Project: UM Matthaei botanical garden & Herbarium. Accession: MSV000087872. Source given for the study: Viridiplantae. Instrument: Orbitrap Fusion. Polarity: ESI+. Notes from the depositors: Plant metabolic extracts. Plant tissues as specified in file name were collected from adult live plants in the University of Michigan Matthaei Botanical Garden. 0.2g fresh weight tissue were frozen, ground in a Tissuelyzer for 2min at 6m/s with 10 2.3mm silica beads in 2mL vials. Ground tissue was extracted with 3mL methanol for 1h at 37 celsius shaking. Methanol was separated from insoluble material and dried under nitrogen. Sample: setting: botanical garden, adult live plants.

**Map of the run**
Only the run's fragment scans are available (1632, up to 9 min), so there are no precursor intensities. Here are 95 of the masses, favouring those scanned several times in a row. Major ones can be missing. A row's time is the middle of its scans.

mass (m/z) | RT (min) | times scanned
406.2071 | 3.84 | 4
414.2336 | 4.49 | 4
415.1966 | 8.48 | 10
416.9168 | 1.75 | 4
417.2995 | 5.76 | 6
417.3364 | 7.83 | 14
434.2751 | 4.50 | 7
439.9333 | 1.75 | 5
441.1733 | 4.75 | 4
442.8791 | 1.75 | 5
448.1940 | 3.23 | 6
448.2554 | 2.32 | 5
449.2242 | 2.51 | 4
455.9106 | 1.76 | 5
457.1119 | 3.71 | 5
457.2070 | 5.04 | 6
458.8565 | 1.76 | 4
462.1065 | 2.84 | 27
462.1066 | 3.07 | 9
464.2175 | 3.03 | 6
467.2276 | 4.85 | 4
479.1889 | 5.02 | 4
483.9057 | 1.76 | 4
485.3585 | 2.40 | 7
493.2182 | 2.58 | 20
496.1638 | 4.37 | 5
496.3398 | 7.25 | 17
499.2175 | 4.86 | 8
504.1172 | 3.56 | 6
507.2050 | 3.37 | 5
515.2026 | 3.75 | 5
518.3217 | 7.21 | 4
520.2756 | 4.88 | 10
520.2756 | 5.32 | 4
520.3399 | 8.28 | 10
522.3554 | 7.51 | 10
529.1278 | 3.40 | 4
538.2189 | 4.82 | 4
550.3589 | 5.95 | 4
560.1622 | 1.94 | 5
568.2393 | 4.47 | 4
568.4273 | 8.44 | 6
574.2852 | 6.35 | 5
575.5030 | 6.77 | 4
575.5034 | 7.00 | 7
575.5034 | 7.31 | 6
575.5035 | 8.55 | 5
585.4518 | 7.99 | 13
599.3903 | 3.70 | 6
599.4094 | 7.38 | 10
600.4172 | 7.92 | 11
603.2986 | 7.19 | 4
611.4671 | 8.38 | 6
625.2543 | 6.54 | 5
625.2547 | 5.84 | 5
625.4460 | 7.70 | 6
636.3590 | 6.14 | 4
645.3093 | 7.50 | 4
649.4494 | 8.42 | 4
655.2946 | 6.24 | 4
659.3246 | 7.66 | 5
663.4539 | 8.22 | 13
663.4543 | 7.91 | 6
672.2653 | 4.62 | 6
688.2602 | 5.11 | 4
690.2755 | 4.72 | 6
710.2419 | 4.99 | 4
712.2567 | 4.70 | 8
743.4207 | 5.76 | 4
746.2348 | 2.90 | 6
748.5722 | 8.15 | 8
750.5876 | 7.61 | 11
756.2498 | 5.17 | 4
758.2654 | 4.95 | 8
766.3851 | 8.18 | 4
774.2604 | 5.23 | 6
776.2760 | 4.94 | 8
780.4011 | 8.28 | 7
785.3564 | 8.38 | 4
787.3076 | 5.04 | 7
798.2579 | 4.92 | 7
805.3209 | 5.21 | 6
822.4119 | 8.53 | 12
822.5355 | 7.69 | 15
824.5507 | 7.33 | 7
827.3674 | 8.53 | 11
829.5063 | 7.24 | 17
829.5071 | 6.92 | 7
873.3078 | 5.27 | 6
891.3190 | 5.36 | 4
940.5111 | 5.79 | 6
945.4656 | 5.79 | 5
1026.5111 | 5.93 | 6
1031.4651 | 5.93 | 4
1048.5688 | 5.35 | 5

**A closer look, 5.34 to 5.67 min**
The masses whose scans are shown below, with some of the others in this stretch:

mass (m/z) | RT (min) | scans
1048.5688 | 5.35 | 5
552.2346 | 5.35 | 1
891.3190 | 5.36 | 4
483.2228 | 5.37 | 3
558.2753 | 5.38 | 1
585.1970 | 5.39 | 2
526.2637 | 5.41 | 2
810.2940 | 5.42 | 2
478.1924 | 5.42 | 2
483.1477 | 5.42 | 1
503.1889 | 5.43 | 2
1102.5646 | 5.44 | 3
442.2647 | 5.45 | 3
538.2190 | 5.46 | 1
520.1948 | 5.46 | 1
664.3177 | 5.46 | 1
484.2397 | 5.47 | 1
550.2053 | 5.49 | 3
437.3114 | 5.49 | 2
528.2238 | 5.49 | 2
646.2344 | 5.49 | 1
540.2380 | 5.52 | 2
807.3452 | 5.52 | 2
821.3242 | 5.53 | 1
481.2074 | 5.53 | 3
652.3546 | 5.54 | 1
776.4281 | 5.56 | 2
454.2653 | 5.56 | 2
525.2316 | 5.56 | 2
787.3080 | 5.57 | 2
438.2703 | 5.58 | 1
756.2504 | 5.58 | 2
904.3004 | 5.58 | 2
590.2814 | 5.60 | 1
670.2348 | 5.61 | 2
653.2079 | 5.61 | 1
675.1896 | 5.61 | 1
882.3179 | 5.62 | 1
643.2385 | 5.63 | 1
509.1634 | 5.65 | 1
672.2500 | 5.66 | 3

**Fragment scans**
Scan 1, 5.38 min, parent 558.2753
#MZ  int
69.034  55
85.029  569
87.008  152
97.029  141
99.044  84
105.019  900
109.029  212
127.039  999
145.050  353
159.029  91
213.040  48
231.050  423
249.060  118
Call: Ion C23H44NO14+, likely [M+NH4]+ of C23H40O14; structure open.
Assigned peaks:
  69.034: C4H5O+
  85.029: C4H5O2+
  87.008: C3H3O3+
  97.029: C5H5O2+
  99.044: C5H7O2+
  105.019: C3H5O4+
  109.029: C6H5O2+
  127.039: C6H7O3+
  145.050: C6H9O4+
  159.029: C6H7O5+
  213.040: C9H9O6+
  231.050: C9H11O7+
  249.060: C9H13O8+

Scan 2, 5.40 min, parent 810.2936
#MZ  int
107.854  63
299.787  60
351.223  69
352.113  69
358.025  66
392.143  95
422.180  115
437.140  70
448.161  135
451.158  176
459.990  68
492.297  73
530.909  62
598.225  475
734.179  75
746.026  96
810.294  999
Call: Ion formula probably C39H49NNaO16+. This ion alone may not settle the call.
Assigned peaks:
  352.113: C27H14N+
  358.025: C9H12NO14+
  422.180: C19H29NNaO8+
  437.140: C28H21O5+
  448.161: C22H26NO9+
  451.158: C20H28NaO10+
  459.990: C17H9NaO14+•
  492.297: C27H42NO7+
  598.225: C26H39NaO14+•
  810.294: C39H49NNaO16+ (precursor)

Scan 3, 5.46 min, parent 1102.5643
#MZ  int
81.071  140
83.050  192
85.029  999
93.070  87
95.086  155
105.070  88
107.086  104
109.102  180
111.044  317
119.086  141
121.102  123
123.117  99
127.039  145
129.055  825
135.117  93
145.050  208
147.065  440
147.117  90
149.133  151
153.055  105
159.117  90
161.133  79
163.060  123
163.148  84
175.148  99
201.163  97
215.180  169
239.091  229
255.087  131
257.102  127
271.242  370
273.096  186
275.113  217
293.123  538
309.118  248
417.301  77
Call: Level 2: Capsianoside ii | C50H84O25 | [M+NH4]+ | C1(O)C(C)OC(OCC2OC(OC3C(O)C(C)OC(OCC(C)=CCCC(C)=CCCC(C)=CCCC(C)(C=C)OC4OC(CO)C(O)C(O)C4OC4OC(CO)C(O)C(O)C4O)C3O)C(O)C(O)C2O)C(O)C1O Regioisomers cannot be ruled out by MS2.
Assigned peaks:
  81.071: C6H9+
  83.050: C5H7O+
  85.029: C4H5O2+
  93.070: C7H9+
  95.086: C7H11+
  107.086: C8H11+
  109.102: C8H13+
  111.044: C6H7O2+
  119.086: C9H11+
  121.102: C9H13+
  123.117: C9H15+
  127.039: C6H7O3+
  129.055: C6H9O3+
  135.117: C10H15+
  145.050: C6H9O4+
  147.065: C6H11O4+
  147.117: C11H15+
  149.133: C11H17+
  153.055: C8H9O3+
  159.117: C12H15+
  161.133: C12H17+
  163.060: C6H11O5+
  163.148: C12H19+
  175.148: C13H19+
  201.163: C15H21+
  215.180: C16H23+
  239.091: C12H15O5+
  255.087: C12H15O6+
  257.102: C12H17O6+
  271.242: C20H31+
  275.113: C12H19O7+
  293.123: C12H21O8+
  309.118: C12H21O9+
  417.301: C26H41O4+

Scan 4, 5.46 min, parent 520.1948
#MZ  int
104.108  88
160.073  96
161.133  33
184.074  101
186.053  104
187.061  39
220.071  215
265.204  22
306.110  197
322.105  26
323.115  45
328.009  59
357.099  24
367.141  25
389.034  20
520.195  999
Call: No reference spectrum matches. No formula scored well. Fragments with one fitting formula: 161.133 C12H17+, 104.108 C5H14NO+. Commonly read as 104.108 (choline), though other structures fit.

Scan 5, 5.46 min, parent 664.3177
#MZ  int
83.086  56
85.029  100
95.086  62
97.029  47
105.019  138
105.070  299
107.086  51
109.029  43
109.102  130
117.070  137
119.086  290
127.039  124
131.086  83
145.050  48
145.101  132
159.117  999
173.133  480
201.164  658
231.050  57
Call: Ion C30H50NO15+, likely [M+NH4]+ of C30H46O15; structure open.
Assigned peaks:
  83.086: C6H11+
  85.029: C4H5O2+
  95.086: C7H11+
  97.029: C5H5O2+
  105.019: C3H5O4+
  105.070: C8H9+
  107.086: C8H11+
  109.029: C6H5O2+
  109.102: C8H13+
  117.070: C9H9+
  119.086: C9H11+
  127.039: C6H7O3+
  131.086: C10H11+
  145.050: C6H9O4+
  145.101: C11H13+
  159.117: C12H15+
  173.133: C13H17+
  201.164: C15H21+
  231.050: C9H11O7+

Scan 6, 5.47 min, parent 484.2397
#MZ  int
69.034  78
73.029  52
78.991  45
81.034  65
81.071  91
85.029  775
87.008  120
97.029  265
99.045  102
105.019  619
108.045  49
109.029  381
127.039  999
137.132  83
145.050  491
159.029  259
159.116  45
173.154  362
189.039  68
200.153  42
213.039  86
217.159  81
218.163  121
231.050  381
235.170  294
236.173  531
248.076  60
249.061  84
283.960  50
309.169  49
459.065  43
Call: Ion C20H38NO12+, likely [M+NH4]+ of C20H34O12; structure open.
Assigned peaks:
  69.034: C4H5O+
  73.029: C3H5O2+
  81.034: C5H5O+
  81.071: C6H9+
  85.029: C4H5O2+
  87.008: C3H3O3+
  97.029: C5H5O2+
  99.045: C5H7O2+
  105.019: C3H5O4+
  109.029: C6H5O2+
  127.039: C6H7O3+
  137.132: C10H17+
  145.050: C6H9O4+
  159.029: C6H7O5+
  173.154: C10H21O2+
  189.039: C7H9O6+
  213.039: C9H9O6+
  217.159: C15H21O+
  231.050: C9H11O7+
  235.170: C15H23O2+
  248.076: C9H14NO7+
  249.061: C9H13O8+
  309.169: C17H25O5+

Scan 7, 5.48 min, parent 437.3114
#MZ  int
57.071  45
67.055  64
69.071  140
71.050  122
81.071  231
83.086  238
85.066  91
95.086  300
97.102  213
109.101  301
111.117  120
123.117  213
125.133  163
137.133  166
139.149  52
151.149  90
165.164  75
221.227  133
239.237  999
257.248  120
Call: Ion C22H45O8+, likely [M+H]+ of C22H44O8; structure open.
Assigned peaks:
  69.071: C5H9+
  71.050: C4H7O+
  81.071: C6H9+
  83.086: C6H11+
  85.066: C5H9O+
  95.086: C7H11+
  97.102: C7H13+
  109.101: C8H13+
  111.117: C8H15+
  123.117: C9H15+
  125.133: C9H17+
  137.133: C10H17+
  139.149: C10H19+
  151.149: C11H19+
  165.164: C12H21+
  221.227: C16H29+
  239.237: C16H31O+ (loss of C6H14O7)
  257.248: C16H33O2+ (loss of C6H12O6)

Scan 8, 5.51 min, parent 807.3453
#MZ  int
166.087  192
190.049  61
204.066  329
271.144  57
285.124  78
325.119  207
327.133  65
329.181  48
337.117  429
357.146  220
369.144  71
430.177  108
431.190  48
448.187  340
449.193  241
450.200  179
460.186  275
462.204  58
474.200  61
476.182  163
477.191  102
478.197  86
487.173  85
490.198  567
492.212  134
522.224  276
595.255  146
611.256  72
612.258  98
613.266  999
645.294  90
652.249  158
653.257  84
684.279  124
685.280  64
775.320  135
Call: Ion C41H51N4O13+, likely [M+H]+ of C41H50N4O13; structure open. Class: Tetrapyrroles and derivatives.
Assigned peaks:
  166.087: C9H12NO2+
  204.066: C11H10NO3+
  271.144: C16H19N2O2+
  285.124: C16H17N2O3+
  325.119: C18H17N2O4+
  329.181: C13H29O9+
  357.146: C19H21N2O5+
  430.177: C25H24N3O4+
  448.187: C25H26N3O5+
  449.193: C22H29N2O8+
  450.200: C22H30N2O8+•
  460.186: C26H26N3O5+
  476.182: C26H26N3O6+
  477.191: C28H29O7+
  478.197: C26H28N3O6+
  487.173: C24H27N2O9+
  490.198: C27H28N3O6+
  492.212: C27H30N3O6+
  522.224: C28H32N3O7+
  775.320: C40H47N4O12+ (loss of CH4O)
Chance of each structure for C41H50N4O13 [M+H]+:
  0.48 C=CC1=C(C)C(Cc2[nH]c(C3c4[nH]c(Cc5[nH]c(C=O)c(C)c5CCOC5OC(CO)C(O)C(O)C5O)c(C)c4C(=O)C3C(=O)OC)c(CCC(=O)O)c2C)NC1=O
  0.52 something else

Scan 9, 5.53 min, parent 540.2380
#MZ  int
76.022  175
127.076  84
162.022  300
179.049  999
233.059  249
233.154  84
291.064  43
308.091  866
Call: Ion C25H38N3O8S+, likely [M+H]+ of C25H37N3O8S; structure open.
Assigned peaks:
  76.022: C2H6NS+
  127.076: C7H11O2+
  162.022: C5H8NO3S+
  233.154: C15H21O2+
  308.091: C10H18N3O6S+

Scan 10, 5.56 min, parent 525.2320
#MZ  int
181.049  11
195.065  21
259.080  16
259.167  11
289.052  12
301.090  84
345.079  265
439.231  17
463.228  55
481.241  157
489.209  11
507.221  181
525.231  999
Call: Ion C24H38NaO11+, likely [M+Na]+ of C24H38O11; structure open. This scan alone may not settle the call.
Assigned peaks:
  181.049: C9H9O4+
  195.065: C10H11O4+
  259.167: C15H24NaO2+
  301.090: C11H18NaO8+
  345.079: C12H18NaO10+ (loss of C12H20O)
  439.231: C21H36NaO8+ (loss of C3H2O3)
  481.241: C23H38NaO9+ (loss of CO2)
  507.221: C24H36NaO10+ (loss of H2O)
  525.231: C24H38NaO11+ (precursor)

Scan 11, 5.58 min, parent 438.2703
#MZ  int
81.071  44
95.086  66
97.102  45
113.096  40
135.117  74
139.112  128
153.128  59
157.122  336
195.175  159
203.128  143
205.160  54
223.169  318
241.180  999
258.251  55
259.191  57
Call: Ion C20H40NO9+, likely [M+NH4]+ of C20H36O9; structure open.
Assigned peaks:
  81.071: C6H9+
  95.086: C7H11+
  97.102: C7H13+
  113.096: C7H13O+
  135.117: C10H15+
  139.112: C9H15O+
  153.128: C10H17O+
  157.122: C9H17O2+
  195.175: C13H23O+
  203.128: C10H19O4+
  205.160: C14H21O+
  223.169: C14H23O2+
  241.180: C14H25O3+ (loss of C6H15NO6)
  259.191: C14H27O4+ (loss of C6H13NO5)

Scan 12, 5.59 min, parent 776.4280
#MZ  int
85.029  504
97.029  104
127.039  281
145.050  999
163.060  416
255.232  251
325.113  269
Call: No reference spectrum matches. No formula scored well. Fragments with one fitting formula: 163.060 C6H11O5+, 145.050 C6H9O4+, 127.039 C6H7O3+, 97.029 C5H5O2+, 85.029 C4H5O2+. Commonly read as 163.060 (hexose oxonium), though other structures fit.

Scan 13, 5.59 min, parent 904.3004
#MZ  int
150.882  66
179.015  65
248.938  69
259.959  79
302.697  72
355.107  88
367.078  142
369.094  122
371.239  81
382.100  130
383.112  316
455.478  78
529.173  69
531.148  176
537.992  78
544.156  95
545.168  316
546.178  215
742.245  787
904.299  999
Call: Ion formula probably C44H51NNaO18+.
Assigned peaks:
  369.094: C18H18NaO7+
  371.239: C27H31O+
  383.112: C19H20NaO7+
  529.173: C18H34NaO16+
  531.148: C24H28NaO12+
  544.156: C25H29NaO12+•
  546.178: C30H28NO9+
  742.245: C35H43NaO16+•
  904.299: C44H51NNaO18+ (precursor)

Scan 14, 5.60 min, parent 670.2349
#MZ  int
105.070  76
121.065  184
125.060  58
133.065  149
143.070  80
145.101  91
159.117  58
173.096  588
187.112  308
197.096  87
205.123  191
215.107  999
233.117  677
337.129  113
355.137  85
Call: Ion formula probably C30H40NO16+.
Assigned peaks:
  105.070: C8H9+
  121.065: C8H9O+
  125.060: C7H9O2+
  133.065: C9H9O+
  143.070: C7H11O3+
  145.101: C11H13+
  159.117: C12H15+
  173.096: C12H13O+
  187.112: C13H15O+
  197.096: C14H13O+
  205.123: C13H17O2+
  215.107: C14H15O2+
  233.117: C14H17O3+
  337.129: C17H21O7+

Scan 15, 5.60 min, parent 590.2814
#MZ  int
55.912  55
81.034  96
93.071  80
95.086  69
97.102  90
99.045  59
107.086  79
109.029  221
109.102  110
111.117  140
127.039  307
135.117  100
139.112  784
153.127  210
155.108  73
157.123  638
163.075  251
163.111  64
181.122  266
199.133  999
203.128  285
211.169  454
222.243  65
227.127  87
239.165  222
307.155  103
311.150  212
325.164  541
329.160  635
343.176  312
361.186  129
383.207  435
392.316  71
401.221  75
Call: Composition C27H44NO13+; not identified further. This scan alone may not settle the call.
Assigned peaks:
  81.034: C5H5O+
  93.071: C7H9+
  95.086: C7H11+
  97.102: C7H13+
  99.045: C5H7O2+
  107.086: C8H11+
  109.029: C6H5O2+
  109.102: C8H13+
  111.117: C8H15+
  127.039: C6H7O3+
  135.117: C10H15+
  139.112: C9H15O+
  153.127: C10H17O+
  155.108: C9H15O2+
  157.123: C9H17O2+
  163.075: C10H11O2+
  163.111: C11H15O+
  181.122: C11H17O2+
  199.133: C11H19O3+
  203.128: C10H19O4+
  211.169: C13H23O2+
  239.165: C14H23O3+
  307.155: C17H23O5+
  311.150: C16H23O6+
  325.164: C17H25O6+
  329.160: C16H25O7+
  343.176: C17H27O7+
  361.186: C17H29O8+
  383.207: C20H31O7+

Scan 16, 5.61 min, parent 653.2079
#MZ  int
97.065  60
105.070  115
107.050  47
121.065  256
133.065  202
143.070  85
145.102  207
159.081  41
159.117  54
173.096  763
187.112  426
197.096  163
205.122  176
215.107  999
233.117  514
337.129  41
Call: Ion formula probably C30H37O16+. This scan alone may not settle the call.
Assigned peaks:
  97.065: C6H9O+
  105.070: C8H9+
  107.050: C7H7O+
  121.065: C8H9O+
  133.065: C9H9O+
  143.070: C7H11O3+
  145.102: C11H13+
  159.081: C11H11O+
  159.117: C12H15+
  173.096: C12H13O+
  187.112: C13H15O+
  197.096: C14H13O+
  205.122: C13H17O2+
  215.107: C14H15O2+
  233.117: C14H17O3+
  337.129: C17H21O7+

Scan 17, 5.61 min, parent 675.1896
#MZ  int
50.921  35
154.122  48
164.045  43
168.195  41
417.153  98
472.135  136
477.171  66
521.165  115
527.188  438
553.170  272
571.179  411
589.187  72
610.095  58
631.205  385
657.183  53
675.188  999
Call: Ion C30H36NaO16+, likely [M+Na]+ of C30H36O16; structure open.

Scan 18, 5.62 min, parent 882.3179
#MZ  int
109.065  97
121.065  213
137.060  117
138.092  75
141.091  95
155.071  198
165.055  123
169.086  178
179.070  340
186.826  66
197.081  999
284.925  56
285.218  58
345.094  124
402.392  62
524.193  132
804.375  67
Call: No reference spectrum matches. No formula scored well. Fragments with one fitting formula: 155.071 C8H11O3+, 141.091 C8H13O2+, 138.092 C8H12NO+, 121.065 C8H9O+, 109.065 C7H9O+.

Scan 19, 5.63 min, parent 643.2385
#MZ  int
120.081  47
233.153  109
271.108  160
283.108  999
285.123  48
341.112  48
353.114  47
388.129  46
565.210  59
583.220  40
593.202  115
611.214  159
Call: Ion formula probably C31H40NaO13+. This ion alone may not settle the call.

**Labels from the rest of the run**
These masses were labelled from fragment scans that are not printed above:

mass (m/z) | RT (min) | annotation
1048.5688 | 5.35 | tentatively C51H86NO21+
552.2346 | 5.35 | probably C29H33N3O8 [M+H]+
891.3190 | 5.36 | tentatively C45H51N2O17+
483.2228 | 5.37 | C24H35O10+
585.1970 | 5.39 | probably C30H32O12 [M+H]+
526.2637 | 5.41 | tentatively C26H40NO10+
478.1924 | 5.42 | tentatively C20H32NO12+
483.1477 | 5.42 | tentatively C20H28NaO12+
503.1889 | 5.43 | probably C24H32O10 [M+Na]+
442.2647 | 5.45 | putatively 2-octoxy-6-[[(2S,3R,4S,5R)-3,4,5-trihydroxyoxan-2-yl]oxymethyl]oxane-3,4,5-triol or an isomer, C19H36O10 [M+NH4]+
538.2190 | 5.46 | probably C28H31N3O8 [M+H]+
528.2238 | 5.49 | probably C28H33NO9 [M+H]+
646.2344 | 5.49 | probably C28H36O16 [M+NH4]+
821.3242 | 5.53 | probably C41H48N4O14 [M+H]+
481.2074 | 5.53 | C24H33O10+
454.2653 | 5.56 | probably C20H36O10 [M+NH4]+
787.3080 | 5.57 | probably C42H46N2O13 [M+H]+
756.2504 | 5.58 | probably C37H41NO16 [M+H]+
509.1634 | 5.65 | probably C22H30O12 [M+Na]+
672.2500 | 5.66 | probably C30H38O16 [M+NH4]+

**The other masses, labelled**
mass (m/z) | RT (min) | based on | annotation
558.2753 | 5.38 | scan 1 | probably C23H40O14 [M+NH4]+
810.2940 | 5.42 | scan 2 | tentatively C39H49NNaO16+
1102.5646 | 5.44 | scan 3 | putatively Capsianoside ii or an isomer, C50H84O25 [M+NH4]+
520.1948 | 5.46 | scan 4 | unknown
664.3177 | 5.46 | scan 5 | probably C30H46O15 [M+NH4]+
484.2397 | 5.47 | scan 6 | probably C20H34O12 [M+NH4]+
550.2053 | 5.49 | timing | probably [M+Na]+ of the molecule that gives 528.2238 (C28H33NO9)
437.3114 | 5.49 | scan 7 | probably C22H44O8 [M+H]+
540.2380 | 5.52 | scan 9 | probably C25H37N3O8S [M+H]+
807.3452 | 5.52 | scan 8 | probably C41H50N4O13 [M+H]+
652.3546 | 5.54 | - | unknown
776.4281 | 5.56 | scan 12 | unknown
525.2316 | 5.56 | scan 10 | probably C24H38O11 [M+Na]+
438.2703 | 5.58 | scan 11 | probably C20H36O9 [M+NH4]+
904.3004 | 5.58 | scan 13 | tentatively C44H51NNaO18+
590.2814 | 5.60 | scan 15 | probably C27H44NO13+
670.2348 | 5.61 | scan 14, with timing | probably [M+NH4]+ of the molecule that gives 675.1896 (C30H36O16)
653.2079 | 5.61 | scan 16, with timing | probably [M+H]+ of the molecule that gives 675.1896 (C30H36O16)
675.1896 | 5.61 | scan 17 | probably C30H36O16 [M+Na]+
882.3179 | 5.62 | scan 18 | unknown
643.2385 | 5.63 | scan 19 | tentatively C31H40NaO13+

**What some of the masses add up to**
- At 5.49 min, 2 masses probably come from one molecule, C28H33NO9: 528.2238 [M+H]+ and 550.2053 [M+Na]+.
- At 5.61 min, 3 masses probably come from one molecule, C30H36O16: 675.1896 [M+Na]+, 653.2079 [M+H]+ and 670.2348 [M+NH4]+.